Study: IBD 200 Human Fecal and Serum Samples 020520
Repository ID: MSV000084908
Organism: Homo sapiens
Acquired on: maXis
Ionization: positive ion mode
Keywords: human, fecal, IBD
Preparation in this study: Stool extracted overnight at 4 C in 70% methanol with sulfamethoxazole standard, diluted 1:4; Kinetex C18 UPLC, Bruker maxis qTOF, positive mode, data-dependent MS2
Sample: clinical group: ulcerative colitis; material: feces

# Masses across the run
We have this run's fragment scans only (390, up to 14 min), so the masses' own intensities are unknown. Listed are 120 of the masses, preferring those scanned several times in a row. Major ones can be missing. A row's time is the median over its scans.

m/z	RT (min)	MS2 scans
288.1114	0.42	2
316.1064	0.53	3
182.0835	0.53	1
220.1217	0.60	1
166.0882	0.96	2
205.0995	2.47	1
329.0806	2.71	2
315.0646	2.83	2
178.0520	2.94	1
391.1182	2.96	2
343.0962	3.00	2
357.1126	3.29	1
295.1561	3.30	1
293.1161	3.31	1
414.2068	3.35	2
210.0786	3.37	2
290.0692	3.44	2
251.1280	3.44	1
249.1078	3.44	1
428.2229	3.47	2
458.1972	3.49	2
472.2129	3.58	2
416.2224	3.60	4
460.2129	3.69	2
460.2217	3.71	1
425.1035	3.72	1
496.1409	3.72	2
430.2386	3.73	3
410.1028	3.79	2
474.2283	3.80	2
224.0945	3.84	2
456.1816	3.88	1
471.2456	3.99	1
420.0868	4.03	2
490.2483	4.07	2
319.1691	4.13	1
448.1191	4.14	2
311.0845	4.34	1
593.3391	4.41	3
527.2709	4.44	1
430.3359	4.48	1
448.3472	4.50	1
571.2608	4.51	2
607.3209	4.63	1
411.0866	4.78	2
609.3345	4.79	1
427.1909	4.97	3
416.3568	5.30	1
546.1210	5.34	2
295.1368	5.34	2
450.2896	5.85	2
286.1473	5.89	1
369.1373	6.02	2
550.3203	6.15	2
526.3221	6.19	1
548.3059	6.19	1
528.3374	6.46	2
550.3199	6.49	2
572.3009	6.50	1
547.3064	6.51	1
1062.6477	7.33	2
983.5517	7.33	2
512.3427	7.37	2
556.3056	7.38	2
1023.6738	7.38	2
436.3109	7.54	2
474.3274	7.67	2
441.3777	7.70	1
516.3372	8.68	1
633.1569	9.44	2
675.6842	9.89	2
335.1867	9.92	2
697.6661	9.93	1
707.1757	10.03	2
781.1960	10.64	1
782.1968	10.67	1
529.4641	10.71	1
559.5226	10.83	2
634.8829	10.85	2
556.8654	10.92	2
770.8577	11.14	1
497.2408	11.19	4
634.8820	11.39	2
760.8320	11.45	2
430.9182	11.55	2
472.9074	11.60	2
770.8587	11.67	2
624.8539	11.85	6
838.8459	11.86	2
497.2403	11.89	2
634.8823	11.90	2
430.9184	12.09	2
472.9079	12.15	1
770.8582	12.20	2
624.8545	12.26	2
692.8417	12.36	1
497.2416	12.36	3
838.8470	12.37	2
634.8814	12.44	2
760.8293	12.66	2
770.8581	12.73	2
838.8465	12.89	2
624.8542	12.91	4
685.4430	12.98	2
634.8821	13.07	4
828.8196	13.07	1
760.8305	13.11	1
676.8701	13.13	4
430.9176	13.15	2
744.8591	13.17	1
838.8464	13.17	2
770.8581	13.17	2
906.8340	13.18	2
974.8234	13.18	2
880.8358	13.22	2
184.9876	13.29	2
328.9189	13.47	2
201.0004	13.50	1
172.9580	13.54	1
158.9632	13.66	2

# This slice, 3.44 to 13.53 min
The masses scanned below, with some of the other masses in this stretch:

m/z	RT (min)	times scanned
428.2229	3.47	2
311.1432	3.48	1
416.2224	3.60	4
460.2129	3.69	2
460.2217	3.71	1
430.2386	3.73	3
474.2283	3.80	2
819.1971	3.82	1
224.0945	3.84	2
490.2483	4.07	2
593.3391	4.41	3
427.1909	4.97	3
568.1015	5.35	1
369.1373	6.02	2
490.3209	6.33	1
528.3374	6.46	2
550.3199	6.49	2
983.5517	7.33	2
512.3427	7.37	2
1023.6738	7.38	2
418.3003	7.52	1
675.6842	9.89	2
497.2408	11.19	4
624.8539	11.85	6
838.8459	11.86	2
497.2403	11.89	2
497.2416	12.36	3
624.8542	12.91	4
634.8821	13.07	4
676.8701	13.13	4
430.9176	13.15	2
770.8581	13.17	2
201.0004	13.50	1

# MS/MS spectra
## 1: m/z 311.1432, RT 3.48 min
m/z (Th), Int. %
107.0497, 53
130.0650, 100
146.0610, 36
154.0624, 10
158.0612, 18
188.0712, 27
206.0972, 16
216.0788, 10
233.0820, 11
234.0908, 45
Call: [M+H]+ of C18H18N2O3; a weak lead is O=C(O)C(Cc1c[nH]c2ccccc12)NCc1ccc(O)cc1 or something close to it.
Annotated peaks: 107.0497: C7H7O+ | 130.0650: C9H8N+ | 146.0610: C9H8NO+ | 158.0612: C10H8NO+ | 188.0712: C11H10NO2+ | 206.0972: C15H12N+ | 216.0788: C16H10N+ | 234.0908: C16H12NO+
Structure candidates for C18H18N2O3 [M+H]+, most likely first: O=C(O)C(Cc1c[nH]c2ccccc12)NCc1ccc(O)cc1, p=28% | O=C(O)C(Cc1c[nH]c2ccccc12)NCc1ccccc1O, p=4% | other, p=68%

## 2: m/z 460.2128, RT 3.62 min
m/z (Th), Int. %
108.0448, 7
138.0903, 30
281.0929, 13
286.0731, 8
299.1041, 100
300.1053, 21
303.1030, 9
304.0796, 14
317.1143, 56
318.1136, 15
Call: Tentative composition C23H30N3O7+.
Annotated peaks: 108.0448: C6H6NO+ | 138.0903: C8H12NO+ | 286.0731: C15H12NO5+ | 303.1030: C20H15O3+ | 304.0796: C15H14NO6+ | 318.1136: C20H16NO3+

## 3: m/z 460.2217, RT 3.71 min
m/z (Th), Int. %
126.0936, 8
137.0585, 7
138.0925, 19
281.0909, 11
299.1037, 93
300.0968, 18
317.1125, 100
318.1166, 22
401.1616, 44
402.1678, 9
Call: [M+Na]+ of C25H31N3O4; a weak lead is Dicoumaroyl Spermidine, O=C(C=Cc1ccc(O)cc1)NCCCCNCCCNC(=O)C=Cc1ccc(O)cc1 or something close to it. This ion alone may not settle the call.
Annotated peaks: 138.0925: C8H12NO+ | 317.1125: C19H18NaO3+

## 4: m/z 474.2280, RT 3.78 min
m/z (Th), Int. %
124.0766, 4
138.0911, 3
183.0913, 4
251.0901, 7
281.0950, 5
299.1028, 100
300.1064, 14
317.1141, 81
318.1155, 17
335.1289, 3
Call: Tentative composition C24H32N3O7+.
Annotated peaks: 124.0766: C7H10NO+

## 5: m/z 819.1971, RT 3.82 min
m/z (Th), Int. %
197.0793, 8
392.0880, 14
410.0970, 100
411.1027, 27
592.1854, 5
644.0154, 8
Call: Tentative composition C40H31N6O14+. This ion alone may not settle the call.

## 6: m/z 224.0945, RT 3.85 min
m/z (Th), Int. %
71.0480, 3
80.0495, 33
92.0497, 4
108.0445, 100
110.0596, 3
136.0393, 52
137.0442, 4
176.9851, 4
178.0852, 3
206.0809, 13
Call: Ion C11H14NO4+, likely [M+H]+ of C11H13NO4; structure open. Likely class: Benzene and substituted derivatives. A better scan would help confirm this.
Annotated peaks: 80.0495: C5H6N+ | 108.0445: C6H6NO+ | 136.0393: C7H6NO2+ | 206.0809: C11H12NO3+
Structure candidates for C11H13NO4 [M+H]+, most likely first: 5-(butanoylamino)-2-hydroxybenzoic acid, CCCC(=O)Nc1ccc(O)c(C(=O)O)c1, p=39% | 2-hydroxy-5-(2-methylpropanoylamino)benzoic acid, CC(C)C(=O)Nc1ccc(O)c(C(=O)O)c1, p=5% | other, p=56%

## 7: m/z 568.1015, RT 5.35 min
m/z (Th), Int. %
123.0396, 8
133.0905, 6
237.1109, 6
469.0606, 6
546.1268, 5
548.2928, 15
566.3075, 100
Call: Tentative composition C27H19N3NaO10+. This ion alone may not settle the call. Much of the strong signal is not assigned to this ion.

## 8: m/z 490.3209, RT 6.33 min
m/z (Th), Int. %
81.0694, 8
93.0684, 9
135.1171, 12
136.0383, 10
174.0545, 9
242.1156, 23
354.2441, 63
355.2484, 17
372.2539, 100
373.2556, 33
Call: Ion C28H44NO6+, likely [M+H]+ of C28H43NO6; structure open.
Annotated peaks: 81.0694: C6H9+ | 93.0684: C7H9+ | 135.1171: C10H15+ | 136.0383: C7H6NO2+ | 174.0545: C10H8NO2+ | 242.1156: C15H16NO2+ | 354.2441: C23H32NO2+ | 372.2539: C23H34NO3+

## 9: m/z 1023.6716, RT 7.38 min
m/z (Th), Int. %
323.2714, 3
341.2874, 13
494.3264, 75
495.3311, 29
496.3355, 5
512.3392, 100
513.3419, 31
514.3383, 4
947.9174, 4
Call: Tentative composition C62H91N2O10+. Likely class: Steroids and steroid derivatives.
Annotated peaks: 341.2874: C24H37O+

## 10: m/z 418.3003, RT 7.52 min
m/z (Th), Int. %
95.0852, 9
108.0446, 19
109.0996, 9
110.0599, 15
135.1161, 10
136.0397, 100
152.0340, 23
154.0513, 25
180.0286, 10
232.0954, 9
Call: Tentative composition C25H40NO4+. This ion alone may not settle the call.
Annotated peaks: 95.0852: C7H11+ | 108.0446: C6H6NO+ | 109.0996: C8H13+ | 110.0599: C6H8NO+ | 135.1161: C10H15+ | 136.0397: C7H6NO2+ | 152.0340: C7H6NO3+ | 154.0513: C7H8NO3+ | 180.0286: C8H6NO4+ | 232.0954: C13H14NO3+

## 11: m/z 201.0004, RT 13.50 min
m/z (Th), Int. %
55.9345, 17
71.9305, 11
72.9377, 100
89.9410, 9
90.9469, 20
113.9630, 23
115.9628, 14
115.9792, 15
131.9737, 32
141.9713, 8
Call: Reads as inorganic or metal-containing ion.

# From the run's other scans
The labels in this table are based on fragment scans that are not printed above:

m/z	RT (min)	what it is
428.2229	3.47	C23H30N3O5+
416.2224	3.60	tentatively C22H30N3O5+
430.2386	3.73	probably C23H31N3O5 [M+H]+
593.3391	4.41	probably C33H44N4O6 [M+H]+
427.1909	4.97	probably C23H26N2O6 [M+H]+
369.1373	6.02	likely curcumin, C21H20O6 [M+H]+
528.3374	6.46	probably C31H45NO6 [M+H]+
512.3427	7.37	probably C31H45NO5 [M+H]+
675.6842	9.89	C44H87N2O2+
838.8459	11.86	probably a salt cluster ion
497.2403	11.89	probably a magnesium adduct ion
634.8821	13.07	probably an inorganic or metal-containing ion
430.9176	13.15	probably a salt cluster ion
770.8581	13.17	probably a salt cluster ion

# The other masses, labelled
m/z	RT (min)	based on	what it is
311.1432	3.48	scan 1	tentatively O=C(O)C(Cc1c[nH]c2ccccc12)NCc1ccc(O)cc1 or an isomer, C18H18N2O3 [M+H]+
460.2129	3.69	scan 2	tentatively C23H30N3O7+
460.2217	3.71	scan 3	tentatively Dicoumaroyl Spermidine or an isomer, C25H31N3O4 [M+Na]+
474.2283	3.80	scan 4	tentatively C24H32N3O7+
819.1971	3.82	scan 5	tentatively C40H31N6O14+
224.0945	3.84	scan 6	probably C11H13NO4 [M+H]+
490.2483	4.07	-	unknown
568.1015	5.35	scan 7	tentatively C27H19N3NaO10+ (the spectrum may be mixed)
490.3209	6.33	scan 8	probably C28H43NO6 [M+H]+
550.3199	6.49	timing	probably [M+Na]+ of the molecule that gives 528.3374 (C31H45NO6)
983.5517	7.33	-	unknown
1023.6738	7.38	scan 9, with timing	probably [2M+H]+ of the molecule that gives 512.3427 (C31H45NO5)
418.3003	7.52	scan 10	tentatively C25H40NO4+
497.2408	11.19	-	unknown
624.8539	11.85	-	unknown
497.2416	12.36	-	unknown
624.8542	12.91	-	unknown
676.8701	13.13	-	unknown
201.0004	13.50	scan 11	probably an inorganic or metal-containing ion

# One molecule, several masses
- At 6.46 min, 2 masses probably come from one molecule, C31H45NO6: 528.3374 [M+H]+ and 550.3199 [M+Na]+.
- At 7.37 min, 2 masses probably come from one molecule, C31H45NO5: 512.3427 [M+H]+ and 1023.6738 [2M+H]+.